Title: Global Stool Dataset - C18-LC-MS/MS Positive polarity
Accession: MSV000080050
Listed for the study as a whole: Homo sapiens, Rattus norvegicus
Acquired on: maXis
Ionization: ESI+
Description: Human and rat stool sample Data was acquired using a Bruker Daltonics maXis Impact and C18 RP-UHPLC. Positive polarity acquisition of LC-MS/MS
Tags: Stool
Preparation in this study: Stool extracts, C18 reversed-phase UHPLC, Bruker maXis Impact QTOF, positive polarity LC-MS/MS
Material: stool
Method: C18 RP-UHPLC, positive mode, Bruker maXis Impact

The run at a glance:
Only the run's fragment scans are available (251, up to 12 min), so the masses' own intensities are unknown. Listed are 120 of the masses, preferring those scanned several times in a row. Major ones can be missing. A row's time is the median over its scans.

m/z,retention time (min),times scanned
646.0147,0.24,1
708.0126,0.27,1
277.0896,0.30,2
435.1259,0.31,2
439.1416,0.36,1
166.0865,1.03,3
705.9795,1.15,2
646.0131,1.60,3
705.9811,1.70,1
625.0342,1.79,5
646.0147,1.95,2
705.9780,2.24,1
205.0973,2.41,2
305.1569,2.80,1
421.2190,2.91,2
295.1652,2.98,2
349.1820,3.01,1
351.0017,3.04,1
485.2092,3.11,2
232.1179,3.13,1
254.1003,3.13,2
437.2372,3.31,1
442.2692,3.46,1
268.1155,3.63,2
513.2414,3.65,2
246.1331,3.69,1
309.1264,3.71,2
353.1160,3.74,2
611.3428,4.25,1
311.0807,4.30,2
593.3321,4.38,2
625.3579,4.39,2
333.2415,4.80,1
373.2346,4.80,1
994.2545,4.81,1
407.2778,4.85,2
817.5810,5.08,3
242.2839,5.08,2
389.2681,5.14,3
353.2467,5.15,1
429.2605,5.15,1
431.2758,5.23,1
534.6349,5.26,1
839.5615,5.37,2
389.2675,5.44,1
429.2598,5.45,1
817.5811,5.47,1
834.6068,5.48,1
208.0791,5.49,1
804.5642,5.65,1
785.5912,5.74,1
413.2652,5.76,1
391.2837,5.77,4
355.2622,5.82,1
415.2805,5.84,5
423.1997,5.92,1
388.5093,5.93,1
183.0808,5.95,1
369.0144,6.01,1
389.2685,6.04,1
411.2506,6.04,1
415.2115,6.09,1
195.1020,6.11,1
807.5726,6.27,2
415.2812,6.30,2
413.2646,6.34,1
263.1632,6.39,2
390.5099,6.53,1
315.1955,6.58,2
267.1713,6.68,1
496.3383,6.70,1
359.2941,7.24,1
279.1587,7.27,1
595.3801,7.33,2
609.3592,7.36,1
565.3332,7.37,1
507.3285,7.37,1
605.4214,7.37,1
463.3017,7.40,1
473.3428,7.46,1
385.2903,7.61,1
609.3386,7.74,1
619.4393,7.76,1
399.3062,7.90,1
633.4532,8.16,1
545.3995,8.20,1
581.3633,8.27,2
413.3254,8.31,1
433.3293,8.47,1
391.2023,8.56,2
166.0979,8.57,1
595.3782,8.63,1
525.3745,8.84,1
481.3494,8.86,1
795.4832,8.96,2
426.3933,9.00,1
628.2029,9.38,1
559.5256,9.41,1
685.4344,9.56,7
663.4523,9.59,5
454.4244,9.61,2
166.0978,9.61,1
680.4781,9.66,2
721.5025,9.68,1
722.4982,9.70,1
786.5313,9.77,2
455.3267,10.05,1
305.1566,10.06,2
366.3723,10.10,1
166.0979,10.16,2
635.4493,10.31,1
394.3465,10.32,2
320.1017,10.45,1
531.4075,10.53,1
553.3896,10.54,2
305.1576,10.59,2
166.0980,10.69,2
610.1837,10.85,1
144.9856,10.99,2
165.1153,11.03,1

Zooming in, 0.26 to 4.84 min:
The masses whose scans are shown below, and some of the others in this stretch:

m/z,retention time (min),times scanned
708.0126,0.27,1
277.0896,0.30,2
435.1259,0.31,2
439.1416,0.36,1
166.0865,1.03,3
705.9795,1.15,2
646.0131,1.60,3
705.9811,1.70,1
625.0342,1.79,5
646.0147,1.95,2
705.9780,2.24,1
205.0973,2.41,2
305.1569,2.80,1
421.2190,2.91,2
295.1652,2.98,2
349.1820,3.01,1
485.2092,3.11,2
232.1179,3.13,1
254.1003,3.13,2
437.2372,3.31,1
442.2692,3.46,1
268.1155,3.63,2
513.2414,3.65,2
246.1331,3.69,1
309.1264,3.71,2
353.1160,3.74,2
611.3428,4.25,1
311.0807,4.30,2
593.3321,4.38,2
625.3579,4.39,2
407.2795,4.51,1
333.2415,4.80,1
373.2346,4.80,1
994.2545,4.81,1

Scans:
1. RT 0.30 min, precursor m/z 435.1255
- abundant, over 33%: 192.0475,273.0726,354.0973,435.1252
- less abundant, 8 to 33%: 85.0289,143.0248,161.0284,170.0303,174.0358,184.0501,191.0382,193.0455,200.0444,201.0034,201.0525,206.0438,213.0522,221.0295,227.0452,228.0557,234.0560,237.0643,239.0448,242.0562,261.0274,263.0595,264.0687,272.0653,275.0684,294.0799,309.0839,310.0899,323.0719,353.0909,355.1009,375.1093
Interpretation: Mass differences fit C6H10O5 to 273.0726. Low-mass fragments fit 85.0289 C4H5O2+.

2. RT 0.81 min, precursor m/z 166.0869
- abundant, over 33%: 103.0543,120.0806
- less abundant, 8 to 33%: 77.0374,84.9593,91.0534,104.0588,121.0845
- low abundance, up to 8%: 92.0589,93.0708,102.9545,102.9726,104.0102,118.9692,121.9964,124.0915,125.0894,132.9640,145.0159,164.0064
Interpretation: Likely Phenylalanine, NC(Cc1ccccc1)C(=O)O (C9H11NO2, [M+H]+). A better scan would help confirm this.
Candidates for C9H11NO2 [M+H]+, with the chance of each: Phenylalanine, NC(Cc1ccccc1)C(=O)O: 0.76; not listed: 0.24
Peaks: 77.0374 C6H5+ phenyl; 91.0534 C7H7+ benzyl/tropylium; 93.0708 C7H9+ (*Cc1ccccc1); 103.0543 C8H7+ loss of CH5NO2; 120.0806 C8H10N+ phenylalanine immonium

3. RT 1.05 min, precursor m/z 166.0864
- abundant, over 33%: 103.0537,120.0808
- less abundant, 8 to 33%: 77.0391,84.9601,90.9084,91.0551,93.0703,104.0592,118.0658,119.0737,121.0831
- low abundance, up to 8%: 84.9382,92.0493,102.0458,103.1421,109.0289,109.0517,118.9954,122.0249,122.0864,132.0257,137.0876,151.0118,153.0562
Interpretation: [M+H]+ of C9H11NO2; best candidate, uncertain: Phenylalanine, NC(Cc1ccccc1)C(=O)O.
Candidates for C9H11NO2 [M+H]+, with the chance of each: Phenylalanine, NC(Cc1ccccc1)C(=O)O: 0.65; not listed: 0.35
Peaks: 77.0391 C6H5+ loss of C3H7NO2; 91.0551 C7H7+ loss of C2H5NO2; 92.0493 C6H6N+ loss of C3H6O2; 93.0703 C7H9+ loss of C2H3NO2; 103.0537 C8H7+ loss of CH5NO2; 109.0289 C6H5O2+ loss of C3H7N; 118.0658 C8H8N+ loss of CH4O2; 120.0808 C8H10N+ loss of CH2O2

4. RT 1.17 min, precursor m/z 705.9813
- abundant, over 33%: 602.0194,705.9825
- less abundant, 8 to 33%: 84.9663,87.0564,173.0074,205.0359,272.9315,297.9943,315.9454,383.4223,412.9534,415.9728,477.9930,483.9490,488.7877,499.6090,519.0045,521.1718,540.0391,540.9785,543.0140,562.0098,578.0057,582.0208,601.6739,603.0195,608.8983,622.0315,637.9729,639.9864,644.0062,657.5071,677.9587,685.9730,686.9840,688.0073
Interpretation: Mass differences fit HF to 685.9730. Low-mass fragments fit 87.0564 C3H7N2O+.

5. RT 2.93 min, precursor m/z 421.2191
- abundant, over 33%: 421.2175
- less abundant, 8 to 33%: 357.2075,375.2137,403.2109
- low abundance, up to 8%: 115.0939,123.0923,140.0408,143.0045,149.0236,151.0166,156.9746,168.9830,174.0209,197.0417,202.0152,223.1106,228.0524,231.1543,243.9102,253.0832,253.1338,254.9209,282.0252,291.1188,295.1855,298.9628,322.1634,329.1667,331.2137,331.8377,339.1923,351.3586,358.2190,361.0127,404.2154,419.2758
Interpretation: Ion formula probably C21H34NaO7+. A better scan would help confirm this.

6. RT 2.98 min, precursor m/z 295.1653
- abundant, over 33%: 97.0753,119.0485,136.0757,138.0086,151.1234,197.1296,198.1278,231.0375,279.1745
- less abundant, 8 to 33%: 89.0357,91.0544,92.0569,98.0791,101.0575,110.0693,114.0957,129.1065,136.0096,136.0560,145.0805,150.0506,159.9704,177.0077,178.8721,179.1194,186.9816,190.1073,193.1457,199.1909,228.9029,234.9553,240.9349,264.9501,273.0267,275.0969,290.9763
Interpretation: Ion formula probably C15H23N2O4+. The call may need more than this one scan. Some main peaks are unassigned, so the spectrum may be mixed.

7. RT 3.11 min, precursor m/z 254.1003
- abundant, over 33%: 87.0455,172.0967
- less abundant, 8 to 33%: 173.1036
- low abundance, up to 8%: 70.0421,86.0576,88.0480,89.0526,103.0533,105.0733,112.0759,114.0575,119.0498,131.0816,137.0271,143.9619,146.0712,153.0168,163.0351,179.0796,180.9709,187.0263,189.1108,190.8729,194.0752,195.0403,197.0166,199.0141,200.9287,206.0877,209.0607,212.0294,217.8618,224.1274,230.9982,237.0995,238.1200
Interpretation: Likely formula C10H17NO5 ([M+Na]+, ion C10H17NNaO5+). This ion alone may not settle the call.
Peaks: 103.0533 C8H7+; 112.0759 C6H10NO+; 119.0498 C8H7O+; 153.0168 C7H5O4+; 163.0351 C7H8NaO3+ loss of C3H9NO2; 172.0967 C8H14NO3+ loss of C2H3NaO2; 189.1108 C9H17O4+ loss of CNNaO

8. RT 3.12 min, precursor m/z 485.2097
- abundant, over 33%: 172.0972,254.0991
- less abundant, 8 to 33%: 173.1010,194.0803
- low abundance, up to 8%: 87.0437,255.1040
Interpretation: Comes out with scan 7, and the two masses fit one molecule, C10H17NO5, as [M+Na]+ there and [2M+Na]+ here. That would make the ion C20H34N2NaO10+.
Peaks: 87.0437 C4H7O2+; 172.0972 C8H14NO3+; 194.0803 C10H12NO3+; 254.0991 C10H17NNaO5+

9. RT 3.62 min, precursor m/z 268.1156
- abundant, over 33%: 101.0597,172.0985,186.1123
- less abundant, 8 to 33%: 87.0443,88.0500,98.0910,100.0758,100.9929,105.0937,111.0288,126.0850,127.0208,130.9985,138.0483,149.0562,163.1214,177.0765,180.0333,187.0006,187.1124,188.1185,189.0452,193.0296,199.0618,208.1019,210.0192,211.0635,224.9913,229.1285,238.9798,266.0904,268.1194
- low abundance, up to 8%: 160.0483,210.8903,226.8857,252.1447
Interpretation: Ion formula probably C11H19NNaO5+. This ion alone may not settle the call.
Peaks: 87.0443 C4H7O2+; 100.0758 C5H10NO+; 101.0597 C5H9O2+; 111.0288 C2H7O5+; 130.9985 C4H3O5+; 149.0562 C7H10NaO2+; 177.0765 C7H13O5+ loss of C4H6NNa; 186.1123 C9H16NO3+ loss of C2H3NaO2

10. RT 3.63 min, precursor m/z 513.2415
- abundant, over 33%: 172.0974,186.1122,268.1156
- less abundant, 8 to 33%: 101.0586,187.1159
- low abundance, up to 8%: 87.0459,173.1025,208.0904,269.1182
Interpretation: Ion formula probably C22H38N2NaO10+.
Peaks: 101.0586 C5H9O2+; 172.0974 C8H14NO3+; 186.1122 C9H16NO3+

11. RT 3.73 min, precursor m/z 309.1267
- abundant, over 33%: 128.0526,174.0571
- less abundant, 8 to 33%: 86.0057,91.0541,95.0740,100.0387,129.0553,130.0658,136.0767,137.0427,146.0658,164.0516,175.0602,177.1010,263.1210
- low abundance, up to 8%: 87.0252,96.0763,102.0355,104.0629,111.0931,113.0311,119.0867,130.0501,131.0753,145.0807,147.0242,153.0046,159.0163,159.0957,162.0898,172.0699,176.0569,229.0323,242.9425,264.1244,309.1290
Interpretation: Likely benzylpenilloic acid, CC1(C)SC(CNC(=O)Cc2ccccc2)NC1C(=O)O (C15H20N2O3S, [M+H]+). Class: Carboxylic acids and derivatives.
Candidates for C15H20N2O3S [M+H]+, with the chance of each: benzylpenilloic acid, CC1(C)SC(CNC(=O)Cc2ccccc2)NC1C(=O)O: 0.75; not listed: 0.25
Peaks: 86.0057 C3H4NS+; 87.0252 C4H7S+; 91.0541 C7H7+ benzyl/tropylium; 100.0387 C4H6NO2+; 128.0526 C6H10NS+; 130.0501 C5H8NO3+; 130.0658 C9H8N+; 136.0767 C8H10NO+ (*NC(=O)Cc1ccccc1); 137.0427 C8H9S+; 159.0957 C7H15N2S+; 162.0898 C10H12NO+; 164.0516 C9H10NS+; 174.0571 C7H12NO2S+ (*CC1NC(C(=O)O)C(C)(C)S1); 177.1010 C10H13N2O+; 263.1210 C14H19N2OS+ loss of CH2O2; 309.1290 C15H21N2O3S+ (precursor)

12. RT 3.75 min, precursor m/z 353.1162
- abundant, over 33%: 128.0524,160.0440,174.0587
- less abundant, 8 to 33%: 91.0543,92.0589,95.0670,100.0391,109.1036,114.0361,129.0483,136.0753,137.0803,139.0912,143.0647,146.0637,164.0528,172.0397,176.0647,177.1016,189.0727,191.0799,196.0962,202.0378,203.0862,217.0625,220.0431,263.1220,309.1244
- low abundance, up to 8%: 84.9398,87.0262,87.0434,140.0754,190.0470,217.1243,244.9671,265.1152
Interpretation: [M+H]+ of C16H20N2O5S; best candidate, uncertain: Benzylpenicilloic acid, CC1(C)SC(C(NC(=O)Cc2ccccc2)C(=O)O)NC1C(=O)O. Class: Carboxylic acids and derivatives.
Candidates for C16H20N2O5S [M+H]+, with the chance of each: Benzylpenicilloic acid, CC1(C)SC(C(NC(=O)Cc2ccccc2)C(=O)O)NC1C(=O)O: 0.64; CC1(C)C(C(=O)O)N2C(=O)C(NC(=O)Cc3ccccc3)C2[SH]1O: 0.07; not listed: 0.29
Peaks: 87.0262 C4H7S+; 87.0434 C4H7O2+; 91.0543 C7H7+; 100.0391 C4H6NO2+; 114.0361 C5H8NS+; 128.0524 C6H10NS+; 129.0483 C5H9N2S+; 136.0753 C8H10NO+; 137.0803 C5H13O4+; 143.0647 C6H11N2S+; 146.0637 C6H12NOS+; 164.0528 C9H10NS+; 172.0397 C10H6NO2+; 174.0587 C7H12NO2S+; 177.1016 C10H13N2O+; 189.0727 C12H13S+; 191.0799 C10H11N2O2+; 196.0962 C10H14NO3+; 217.0625 C8H13N2O3S+; 220.0431 C11H10NO2S+; 263.1220 C14H19N2OS+ loss of C2H2O4; 309.1244 C15H21N2O3S+ loss of CO2

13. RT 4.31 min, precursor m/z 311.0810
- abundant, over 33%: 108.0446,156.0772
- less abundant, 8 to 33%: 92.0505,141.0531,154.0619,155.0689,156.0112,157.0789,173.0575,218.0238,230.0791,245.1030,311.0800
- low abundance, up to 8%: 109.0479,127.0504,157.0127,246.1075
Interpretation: Likely Sulfadimethoxine, COc1cc(NS(=O)(=O)c2ccc(N)cc2)nc(OC)n1 (C12H14N4O4S, [M+H]+).
Candidates for C12H14N4O4S [M+H]+, with the chance of each: Sulfadimethoxine, COc1cc(NS(=O)(=O)c2ccc(N)cc2)nc(OC)n1: 0.78; sulphamoprine, COc1cc(OC)nc(NS(=O)(=O)c2ccc(N)cc2)n1: 0.09; Sulfadoxine, COc1ncnc(NS(=O)(=O)c2ccc(N)cc2)c1OC: 0.05; not listed: 0.08
Peaks: 92.0505 C6H6N+ (*c1ccc(N)cc1); 108.0446 C6H6NO+; 127.0504 C5H7N2O2+; 155.0689 C8H11O3+; 156.0112 C6H6NO2S+ (*S(=O)(=O)c1ccc(N)cc1); 156.0772 C6H10N3O2+ (*Nc1cc(OC)nc(OC)n1); 218.0238 C6H8N3O4S+ (*S(=O)(=O)Nc1cc(OC)nc(OC)n1); 245.1030 C12H13N4O2+ loss of H2O2S; 311.0800 C12H15N4O4S+ (precursor)

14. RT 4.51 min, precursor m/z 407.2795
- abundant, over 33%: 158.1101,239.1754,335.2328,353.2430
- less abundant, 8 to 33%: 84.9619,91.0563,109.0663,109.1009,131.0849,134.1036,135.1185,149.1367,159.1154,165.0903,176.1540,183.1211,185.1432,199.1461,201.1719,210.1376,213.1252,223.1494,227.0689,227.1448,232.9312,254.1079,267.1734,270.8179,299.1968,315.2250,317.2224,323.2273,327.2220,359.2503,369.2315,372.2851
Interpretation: The ion is C24H39O5+. A better scan would help confirm this. Some main peaks are unassigned, so the spectrum may be mixed.

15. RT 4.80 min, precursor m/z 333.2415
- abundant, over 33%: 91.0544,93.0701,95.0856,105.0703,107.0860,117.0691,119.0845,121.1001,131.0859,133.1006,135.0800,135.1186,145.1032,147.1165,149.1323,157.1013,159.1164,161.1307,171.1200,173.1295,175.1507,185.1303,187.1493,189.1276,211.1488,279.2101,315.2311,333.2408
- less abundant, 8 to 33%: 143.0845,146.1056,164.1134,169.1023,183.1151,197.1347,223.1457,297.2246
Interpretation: The ion is C21H33O3+. A better scan would help confirm this.
Peaks: 91.0544 C7H7+; 93.0701 C7H9+; 95.0856 C7H11+; 105.0703 C8H9+; 107.0860 C8H11+; 117.0691 C9H9+; 119.0845 C9H11+; 121.1001 C9H13+; 131.0859 C10H11+; 133.1006 C10H13+; 135.0800 C9H11O+; 143.0845 C11H11+; 147.1165 C11H15+; 149.1323 C11H17+; 157.1013 C12H13+; 159.1164 C12H15+; 183.1151 C14H15+; 189.1276 C13H17O+; 279.2101 C21H27+ loss of 3 H2O; 315.2311 C21H31O2+ loss of H2O; 333.2408 C21H33O3+ (precursor)

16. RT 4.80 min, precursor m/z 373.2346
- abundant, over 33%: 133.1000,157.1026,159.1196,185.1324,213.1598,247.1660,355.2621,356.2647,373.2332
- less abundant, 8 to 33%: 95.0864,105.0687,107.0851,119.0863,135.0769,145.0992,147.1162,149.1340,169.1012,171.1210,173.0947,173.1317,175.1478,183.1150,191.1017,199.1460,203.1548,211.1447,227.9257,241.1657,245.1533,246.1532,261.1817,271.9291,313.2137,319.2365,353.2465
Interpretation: Mass differences fit C2H4O2 to 313.2137. Low-mass fragments fit 169.1012 C13H13+, 147.1162 C11H15+, 119.0863 C9H11+, 107.0851 C8H11+, 95.0864 C7H11+.

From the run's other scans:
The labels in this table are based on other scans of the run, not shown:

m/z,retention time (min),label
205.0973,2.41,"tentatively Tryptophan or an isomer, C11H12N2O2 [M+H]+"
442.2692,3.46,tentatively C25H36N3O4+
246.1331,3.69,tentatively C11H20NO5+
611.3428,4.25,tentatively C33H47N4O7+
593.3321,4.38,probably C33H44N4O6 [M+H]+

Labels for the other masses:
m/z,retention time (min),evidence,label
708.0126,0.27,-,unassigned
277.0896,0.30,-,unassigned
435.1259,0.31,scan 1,unassigned
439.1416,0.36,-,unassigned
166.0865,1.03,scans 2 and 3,"likely Phenylalanine, C9H11NO2 [M+H]+"
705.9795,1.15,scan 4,unassigned
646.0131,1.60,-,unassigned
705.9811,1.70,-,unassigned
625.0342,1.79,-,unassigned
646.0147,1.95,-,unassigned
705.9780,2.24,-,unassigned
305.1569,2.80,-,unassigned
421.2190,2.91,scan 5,tentatively C21H34NaO7+
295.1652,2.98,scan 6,tentatively C15H23N2O4+ (the spectrum may be mixed)
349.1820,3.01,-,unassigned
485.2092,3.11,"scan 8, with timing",probably [2M+Na]+ of the molecule that gives 254.1003 (C10H17NO5)
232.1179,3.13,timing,probably [M+H]+ of the molecule that gives 254.1003 (C10H17NO5)
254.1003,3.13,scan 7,probably C10H17NO5 [M+Na]+
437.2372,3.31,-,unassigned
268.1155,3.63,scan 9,tentatively C11H19NNaO5+
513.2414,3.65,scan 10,tentatively C22H38N2NaO10+
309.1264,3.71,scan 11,"likely benzylpenilloic acid, C15H20N2O3S [M+H]+"
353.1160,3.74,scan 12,"tentatively Benzylpenicilloic acid, C16H20N2O5S [M+H]+"
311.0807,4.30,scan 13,"likely Sulfadimethoxine, C12H14N4O4S [M+H]+, often an added standard"
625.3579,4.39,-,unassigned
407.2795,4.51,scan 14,probably C24H39O5+ (the spectrum may be mixed)
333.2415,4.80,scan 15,probably C21H33O3+
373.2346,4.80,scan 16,unassigned
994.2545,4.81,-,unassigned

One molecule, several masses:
- At 3.13 min, 3 masses probably come from one molecule, C10H17NO5: 254.1003 [M+Na]+, 232.1179 [M+H]+ and 485.2092 [2M+Na]+.